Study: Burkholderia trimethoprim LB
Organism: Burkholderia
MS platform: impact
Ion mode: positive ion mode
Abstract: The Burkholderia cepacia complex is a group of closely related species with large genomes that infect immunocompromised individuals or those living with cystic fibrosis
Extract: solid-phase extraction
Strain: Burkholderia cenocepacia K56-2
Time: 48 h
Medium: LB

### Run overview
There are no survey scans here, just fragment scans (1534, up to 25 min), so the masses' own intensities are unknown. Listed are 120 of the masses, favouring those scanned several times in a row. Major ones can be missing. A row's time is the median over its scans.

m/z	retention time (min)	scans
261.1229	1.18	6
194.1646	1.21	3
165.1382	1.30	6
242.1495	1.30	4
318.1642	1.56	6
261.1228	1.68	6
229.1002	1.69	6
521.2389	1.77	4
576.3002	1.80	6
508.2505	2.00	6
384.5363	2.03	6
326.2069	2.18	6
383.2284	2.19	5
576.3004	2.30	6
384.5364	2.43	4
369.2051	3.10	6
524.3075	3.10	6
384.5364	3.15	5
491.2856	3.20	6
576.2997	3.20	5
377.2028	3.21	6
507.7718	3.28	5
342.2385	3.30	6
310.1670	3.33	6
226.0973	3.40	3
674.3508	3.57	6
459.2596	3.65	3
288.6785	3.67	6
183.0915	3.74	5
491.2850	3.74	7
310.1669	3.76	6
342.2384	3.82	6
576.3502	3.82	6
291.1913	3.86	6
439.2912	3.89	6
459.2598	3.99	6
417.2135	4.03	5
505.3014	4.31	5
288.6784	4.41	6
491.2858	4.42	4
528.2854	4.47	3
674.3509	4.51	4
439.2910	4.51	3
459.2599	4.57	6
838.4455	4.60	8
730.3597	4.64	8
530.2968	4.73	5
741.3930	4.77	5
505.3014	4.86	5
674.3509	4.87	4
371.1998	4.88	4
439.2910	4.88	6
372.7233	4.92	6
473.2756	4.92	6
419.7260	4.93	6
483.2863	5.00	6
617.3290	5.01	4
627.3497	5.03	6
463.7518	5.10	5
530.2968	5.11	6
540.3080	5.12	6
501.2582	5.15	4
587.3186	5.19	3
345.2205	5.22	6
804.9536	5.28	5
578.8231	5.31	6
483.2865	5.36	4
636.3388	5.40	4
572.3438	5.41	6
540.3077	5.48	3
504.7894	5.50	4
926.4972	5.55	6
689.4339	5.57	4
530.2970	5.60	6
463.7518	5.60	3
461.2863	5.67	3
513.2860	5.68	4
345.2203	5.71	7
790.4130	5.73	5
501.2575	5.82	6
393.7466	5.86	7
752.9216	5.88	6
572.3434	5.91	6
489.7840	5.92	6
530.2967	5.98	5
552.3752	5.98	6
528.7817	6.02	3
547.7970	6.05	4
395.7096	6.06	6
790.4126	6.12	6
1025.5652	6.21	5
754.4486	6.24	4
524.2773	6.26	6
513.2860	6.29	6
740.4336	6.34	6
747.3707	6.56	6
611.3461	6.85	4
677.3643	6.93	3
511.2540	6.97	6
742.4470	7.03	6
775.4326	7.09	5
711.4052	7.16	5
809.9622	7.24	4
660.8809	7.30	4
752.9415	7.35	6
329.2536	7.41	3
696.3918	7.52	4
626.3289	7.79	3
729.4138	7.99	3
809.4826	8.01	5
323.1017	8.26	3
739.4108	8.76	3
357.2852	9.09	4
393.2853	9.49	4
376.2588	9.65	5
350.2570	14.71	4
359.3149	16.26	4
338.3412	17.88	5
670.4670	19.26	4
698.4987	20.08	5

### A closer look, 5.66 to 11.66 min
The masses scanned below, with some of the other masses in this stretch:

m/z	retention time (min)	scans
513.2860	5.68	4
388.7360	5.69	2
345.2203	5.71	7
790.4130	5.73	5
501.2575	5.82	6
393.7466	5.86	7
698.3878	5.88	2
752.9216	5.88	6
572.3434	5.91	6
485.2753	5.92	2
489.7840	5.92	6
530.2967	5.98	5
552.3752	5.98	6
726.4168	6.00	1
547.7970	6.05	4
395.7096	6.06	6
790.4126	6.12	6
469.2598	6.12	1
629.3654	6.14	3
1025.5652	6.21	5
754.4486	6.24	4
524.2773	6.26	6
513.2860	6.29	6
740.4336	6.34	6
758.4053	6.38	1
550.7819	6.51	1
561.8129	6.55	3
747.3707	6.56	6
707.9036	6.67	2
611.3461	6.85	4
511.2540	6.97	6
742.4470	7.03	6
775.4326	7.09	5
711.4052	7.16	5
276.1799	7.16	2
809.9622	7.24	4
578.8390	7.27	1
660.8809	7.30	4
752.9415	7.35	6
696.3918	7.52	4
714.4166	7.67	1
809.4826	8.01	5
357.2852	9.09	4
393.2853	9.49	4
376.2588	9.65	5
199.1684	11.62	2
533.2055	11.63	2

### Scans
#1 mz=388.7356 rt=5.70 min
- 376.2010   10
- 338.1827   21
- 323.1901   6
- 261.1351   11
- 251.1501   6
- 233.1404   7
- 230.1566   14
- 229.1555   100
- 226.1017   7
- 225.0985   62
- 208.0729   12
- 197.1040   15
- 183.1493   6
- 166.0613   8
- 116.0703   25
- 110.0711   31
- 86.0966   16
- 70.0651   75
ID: By mass alone: 116.0703 C5H10NO2+, 86.0966 C5H12N+, 70.0651 C4H8N+. Commonly read as 86.0966 (leucine or isoleucine immonium), 70.0651 (proline immonium), though other structures fit.

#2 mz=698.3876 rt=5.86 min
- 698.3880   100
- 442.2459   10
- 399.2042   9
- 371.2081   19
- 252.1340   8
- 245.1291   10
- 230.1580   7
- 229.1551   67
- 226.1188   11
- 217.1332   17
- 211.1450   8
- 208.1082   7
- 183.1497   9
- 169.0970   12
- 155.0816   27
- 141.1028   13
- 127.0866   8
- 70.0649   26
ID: Ion C35H52N7O8+, likely [M+H]+ of C35H51N7O8; structure open. (p = 0.96).
Peak assignments: 70.0649 C4H8N+ | 127.0866 C6H11N2O+ | 141.1028 C7H13N2O+ | 155.0816 C7H11N2O2+ | 169.0970 C8H13N2O2+ | 208.1082 C10H14N3O2+ | 211.1450 C11H19N2O2+ | 217.1332 C13H17N2O+ | 226.1188 C10H16N3O3+ | 229.1551 C11H21N2O3+ | 245.1291 C14H17N2O2+ | 252.1340 C12H18N3O3+ | 698.3880 C35H52N7O8+ precursor

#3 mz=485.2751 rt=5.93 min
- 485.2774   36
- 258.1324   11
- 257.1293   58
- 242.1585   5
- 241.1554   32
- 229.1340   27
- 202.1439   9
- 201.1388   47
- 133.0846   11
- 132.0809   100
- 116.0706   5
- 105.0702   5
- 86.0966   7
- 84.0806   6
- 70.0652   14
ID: Ion formula C26H37N4O5+; adduct and structure open. (p = 0.92).
Peak assignments: 70.0652 C4H8N+ | 84.0806 C5H10N+ | 86.0966 C5H12N+ | 105.0702 C8H9+ | 116.0706 C5H10NO2+ | 132.0809 C9H10N+ | 201.1388 C13H17N2+ | 229.1340 C14H17N2O+ | 241.1554 C12H21N2O3+ | 257.1293 C15H17N2O2+ | 485.2774 C26H37N4O5+ precursor

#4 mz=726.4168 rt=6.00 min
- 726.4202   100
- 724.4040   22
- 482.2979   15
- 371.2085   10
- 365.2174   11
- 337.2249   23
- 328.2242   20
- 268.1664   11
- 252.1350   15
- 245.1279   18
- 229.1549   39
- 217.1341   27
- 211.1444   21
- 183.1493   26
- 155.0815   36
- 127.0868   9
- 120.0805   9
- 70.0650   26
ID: Ion C37H56N7O8+, likely [M+H]+ of C37H55N7O8; structure open. (p = 0.91).
Peak assignments: 70.0650 C4H8N+ | 127.0868 C6H11N2O+ | 155.0815 C7H11N2O2+ | 211.1444 C11H19N2O2+ | 217.1341 C13H17N2O+ | 229.1549 C11H21N2O3+ | 245.1279 C14H17N2O2+ | 726.4202 C37H56N7O8+ precursor

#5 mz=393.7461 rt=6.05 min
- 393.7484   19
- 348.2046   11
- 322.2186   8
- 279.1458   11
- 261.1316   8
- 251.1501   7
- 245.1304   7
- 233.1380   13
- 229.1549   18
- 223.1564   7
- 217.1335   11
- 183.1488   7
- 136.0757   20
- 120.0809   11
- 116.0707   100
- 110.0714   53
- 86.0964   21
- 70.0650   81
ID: By mass alone: 136.0757 C8H10NO+, 116.0707 C5H10NO2+, 86.0964 C5H12N+, 70.0650 C4H8N+. Commonly read as 136.0757 (tyrosine immonium), 86.0964 (leucine or isoleucine immonium), 70.0650 (proline immonium), though other structures fit.

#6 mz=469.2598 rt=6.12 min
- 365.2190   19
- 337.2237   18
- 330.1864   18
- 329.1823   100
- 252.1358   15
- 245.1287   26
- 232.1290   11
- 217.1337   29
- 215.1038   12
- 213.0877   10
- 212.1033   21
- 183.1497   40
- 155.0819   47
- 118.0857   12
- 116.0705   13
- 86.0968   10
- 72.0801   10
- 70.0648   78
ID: By mass alone: 118.0857 C5H12NO2+, 116.0705 C5H10NO2+, 86.0968 C5H12N+, 72.0801 C4H10N+, 70.0648 C4H8N+. Commonly read as 70.0648 (proline immonium), though other structures fit.

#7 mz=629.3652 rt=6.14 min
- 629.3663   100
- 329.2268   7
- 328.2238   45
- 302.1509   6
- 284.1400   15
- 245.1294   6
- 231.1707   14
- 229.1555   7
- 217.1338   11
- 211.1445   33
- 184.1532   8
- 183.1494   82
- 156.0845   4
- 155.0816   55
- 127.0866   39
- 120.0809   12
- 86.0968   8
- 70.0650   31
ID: [M+H]+ of C32H48N6O7; a weak lead is CCC(C)C(NC(=O)C1CCCN1C(=O)C(Cc1ccccc1)NC(=O)C1CCCN1C(=O)CN)C(=O)NC(C(=O)O)C(C)C or something close to it. (p = 0.52).
Peak assignments: 70.0650 C4H8N+ | 86.0968 C5H12N+ | 127.0866 C6H11N2O+ | 155.0816 C7H11N2O2+ | 211.1445 C11H19N2O2+ | 217.1338 C13H17N2O+ | 229.1555 C11H21N2O3+ | 231.1707 C11H23N2O3+ | 245.1294 C14H17N2O2+ | 284.1400 C16H18N3O2+ | 629.3663 C32H49N6O7+ precursor
Candidates for C32H48N6O7 [M+H]+, with the chance of each: CCC(C)C(NC(=O)C1CCCN1C(=O)C(Cc1ccccc1)NC(=O)C1CCCN1C(=O)CN)C(=O)NC(C(=O)O)C(C)C (42%) | CC(C)CC(NC(=O)C1CCCN1C(=O)C(Cc1ccccc1)NC(=O)C1CCCN1C(=O)CN)C(=O)NC(C(=O)O)C(C)C (in silico) (7%) | not listed (51%)

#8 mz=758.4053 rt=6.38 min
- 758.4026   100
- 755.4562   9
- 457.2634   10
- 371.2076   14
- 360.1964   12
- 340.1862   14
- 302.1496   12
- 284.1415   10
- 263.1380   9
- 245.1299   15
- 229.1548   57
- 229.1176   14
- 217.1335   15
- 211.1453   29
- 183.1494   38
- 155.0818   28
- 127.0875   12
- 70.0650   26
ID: Ion C37H56N7O10+, likely [M+H]+ of C37H55N7O10; structure open. (p = 0.78).
Peak assignments: 70.0650 C4H8N+ | 155.0818 C7H11N2O2+ | 217.1335 C13H17N2O+ | 229.1176 C10H17N2O4+ | 229.1548 C11H21N2O3+ | 263.1380 C14H19N2O3+ | 284.1415 C21H18N+ | 302.1496 C16H20N3O3+ | 758.4026 C37H56N7O10+ precursor

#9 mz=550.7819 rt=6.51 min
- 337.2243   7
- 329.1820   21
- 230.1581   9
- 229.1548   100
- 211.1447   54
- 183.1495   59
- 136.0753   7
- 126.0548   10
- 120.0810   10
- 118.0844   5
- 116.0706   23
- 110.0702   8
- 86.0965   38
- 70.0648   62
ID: By mass alone: 116.0706 C5H10NO2+, 110.0702 C5H8N3+, 86.0965 C5H12N+, 70.0648 C4H8N+. Commonly read as 86.0965 (leucine or isoleucine immonium), 70.0648 (proline immonium), though other structures fit.

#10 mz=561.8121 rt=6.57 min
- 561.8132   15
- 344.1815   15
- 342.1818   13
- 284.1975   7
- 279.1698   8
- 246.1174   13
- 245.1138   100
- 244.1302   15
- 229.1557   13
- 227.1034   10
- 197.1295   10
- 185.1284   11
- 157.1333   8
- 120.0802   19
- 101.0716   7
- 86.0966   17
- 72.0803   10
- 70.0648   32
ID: By mass alone: 101.0716 C4H9N2O+, 86.0966 C5H12N+, 72.0803 C4H10N+, 70.0648 C4H8N+. Commonly read as 86.0966 (leucine or isoleucine immonium), 70.0648 (proline immonium), though other structures fit.

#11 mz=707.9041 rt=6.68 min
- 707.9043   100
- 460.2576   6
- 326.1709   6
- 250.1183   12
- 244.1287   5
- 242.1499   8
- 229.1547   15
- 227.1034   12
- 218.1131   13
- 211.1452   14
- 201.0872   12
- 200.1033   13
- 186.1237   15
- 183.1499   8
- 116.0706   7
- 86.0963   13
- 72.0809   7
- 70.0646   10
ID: By mass alone: 116.0706 C5H10NO2+, 86.0963 C5H12N+, 72.0809 C4H10N+, 70.0646 C4H8N+. Commonly read as 86.0963 (leucine or isoleucine immonium), 70.0646 (proline immonium), though other structures fit.

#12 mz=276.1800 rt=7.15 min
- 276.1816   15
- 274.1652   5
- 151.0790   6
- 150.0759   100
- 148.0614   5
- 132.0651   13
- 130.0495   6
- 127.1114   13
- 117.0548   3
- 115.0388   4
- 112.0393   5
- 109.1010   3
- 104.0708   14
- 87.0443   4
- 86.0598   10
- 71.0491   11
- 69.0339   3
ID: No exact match. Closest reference: Thr-C8:0, CCCCCCCC(=O)NC(C(=O)O)C(C)O ([M+H]+ 246.1700), shifted by +30.0106 (+CH2O). (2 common, 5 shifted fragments) Likely C13H25NO5, observed as [M+H]+. The formula is firmer than the structure.
Peak assignments: 86.0598 C4H8NO+ | 104.0708 C4H10NO2+ | 109.1010 C8H13+ | 115.0388 C5H7O3+ | 127.1114 C8H15O+ | 132.0651 C5H10NO3+ | 150.0759 C5H12NO4+ | 276.1816 C13H26NO5+ precursor

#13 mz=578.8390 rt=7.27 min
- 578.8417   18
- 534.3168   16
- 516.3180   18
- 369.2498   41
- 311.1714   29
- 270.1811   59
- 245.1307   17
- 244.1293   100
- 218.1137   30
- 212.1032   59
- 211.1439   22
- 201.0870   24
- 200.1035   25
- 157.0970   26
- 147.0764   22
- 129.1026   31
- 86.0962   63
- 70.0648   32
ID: By mass alone: 129.1026 C6H13N2O+, 86.0962 C5H12N+, 70.0648 C4H8N+. Commonly read as 86.0962 (leucine or isoleucine immonium), 70.0648 (proline immonium), though other structures fit.

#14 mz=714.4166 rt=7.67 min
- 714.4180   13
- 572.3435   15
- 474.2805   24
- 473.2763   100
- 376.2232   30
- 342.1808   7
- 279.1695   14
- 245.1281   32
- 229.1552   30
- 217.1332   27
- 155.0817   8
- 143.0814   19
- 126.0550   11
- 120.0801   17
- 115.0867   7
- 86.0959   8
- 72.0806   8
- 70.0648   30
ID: Ion C36H56N7O8+, likely [M+H]+ of C36H55N7O8; structure open. (p = 0.98).
Peak assignments: 70.0648 C4H8N+ | 72.0806 C4H10N+ | 86.0959 C5H12N+ | 115.0867 C5H11N2O+ | 126.0550 C6H8NO2+ | 143.0814 C6H11N2O2+ | 155.0817 C7H11N2O2+ | 217.1332 C13H17N2O+ | 229.1552 C11H21N2O3+ | 245.1281 C14H17N2O2+ | 279.1695 C15H23N2O3+ | 342.1808 C19H24N3O3+ | 572.3435 C30H46N5O6+ | 714.4180 C36H56N7O8+ precursor

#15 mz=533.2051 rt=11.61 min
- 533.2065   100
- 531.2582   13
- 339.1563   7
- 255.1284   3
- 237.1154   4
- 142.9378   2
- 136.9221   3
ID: Tentative composition C29H35NaO6P+. Another ion of the same compound would help confirm this.

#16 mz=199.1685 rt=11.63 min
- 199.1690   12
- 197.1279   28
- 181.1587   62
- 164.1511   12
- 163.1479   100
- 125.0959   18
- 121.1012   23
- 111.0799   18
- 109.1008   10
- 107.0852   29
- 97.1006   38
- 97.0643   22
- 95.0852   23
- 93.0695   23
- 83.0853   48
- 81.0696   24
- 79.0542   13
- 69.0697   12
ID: Ion formula C12H23O2+; adduct and structure open. (p = 1.00).
Peak assignments: 69.0697 C5H9+ | 79.0542 C6H7+ | 81.0696 C6H9+ | 83.0853 C6H11+ | 93.0695 C7H9+ | 95.0852 C7H11+ | 97.0643 C6H9O+ | 97.1006 C7H13+ | 107.0852 C8H11+ | 109.1008 C8H13+ | 111.0799 C7H11O+ | 121.1012 C9H13+ | 125.0959 C8H13O+ | 163.1479 C12H19+ | 181.1587 C12H21O+ | 199.1690 C12H23O2+ precursor

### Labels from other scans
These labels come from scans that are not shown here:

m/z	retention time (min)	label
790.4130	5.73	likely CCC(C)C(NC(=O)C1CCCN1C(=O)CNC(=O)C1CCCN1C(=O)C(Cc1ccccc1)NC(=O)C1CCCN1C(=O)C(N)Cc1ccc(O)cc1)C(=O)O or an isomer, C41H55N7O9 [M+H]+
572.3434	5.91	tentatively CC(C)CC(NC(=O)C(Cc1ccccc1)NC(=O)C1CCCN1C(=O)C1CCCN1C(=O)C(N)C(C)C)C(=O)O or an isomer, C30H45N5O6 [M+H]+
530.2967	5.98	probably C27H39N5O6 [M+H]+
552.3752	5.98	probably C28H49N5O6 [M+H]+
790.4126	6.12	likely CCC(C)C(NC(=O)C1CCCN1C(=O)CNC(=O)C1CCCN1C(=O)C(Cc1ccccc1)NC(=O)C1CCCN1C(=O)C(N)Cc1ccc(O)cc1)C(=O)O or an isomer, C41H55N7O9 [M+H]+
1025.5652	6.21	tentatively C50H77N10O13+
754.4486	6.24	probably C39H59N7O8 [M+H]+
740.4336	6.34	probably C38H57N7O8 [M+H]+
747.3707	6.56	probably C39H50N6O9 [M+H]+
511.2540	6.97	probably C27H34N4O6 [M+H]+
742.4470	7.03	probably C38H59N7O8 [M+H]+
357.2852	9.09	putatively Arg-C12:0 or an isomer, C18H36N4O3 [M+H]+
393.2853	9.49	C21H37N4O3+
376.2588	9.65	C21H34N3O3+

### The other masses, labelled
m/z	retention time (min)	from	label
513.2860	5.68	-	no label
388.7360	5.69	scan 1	no label
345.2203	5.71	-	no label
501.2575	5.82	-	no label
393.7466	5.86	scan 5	no label
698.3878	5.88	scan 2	probably C35H51N7O8 [M+H]+
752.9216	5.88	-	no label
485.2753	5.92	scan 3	C26H37N4O5+
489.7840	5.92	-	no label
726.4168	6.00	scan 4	probably C37H55N7O8 [M+H]+
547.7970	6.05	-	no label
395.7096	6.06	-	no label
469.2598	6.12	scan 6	no label
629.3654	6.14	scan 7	tentatively CCC(C)C(NC(=O)C1CCCN1C(=O)C(Cc1ccccc1)NC(=O)C1CCCN1C(=O)CN)C(=O)NC(C(=O)O)C(C)C or an isomer, C32H48N6O7 [M+H]+
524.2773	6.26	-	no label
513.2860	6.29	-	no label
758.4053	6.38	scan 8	probably C37H55N7O10 [M+H]+
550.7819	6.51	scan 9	no label
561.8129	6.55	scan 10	no label
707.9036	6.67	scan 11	no label
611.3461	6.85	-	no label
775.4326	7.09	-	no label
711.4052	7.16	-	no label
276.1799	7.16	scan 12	probably C13H25NO5 [M+H]+
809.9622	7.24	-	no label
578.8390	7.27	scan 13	no label
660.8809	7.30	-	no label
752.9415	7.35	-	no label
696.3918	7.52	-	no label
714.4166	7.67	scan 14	probably C36H55N7O8 [M+H]+
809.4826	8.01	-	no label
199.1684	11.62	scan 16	C12H23O2+
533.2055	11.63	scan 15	tentatively C29H35NaO6P+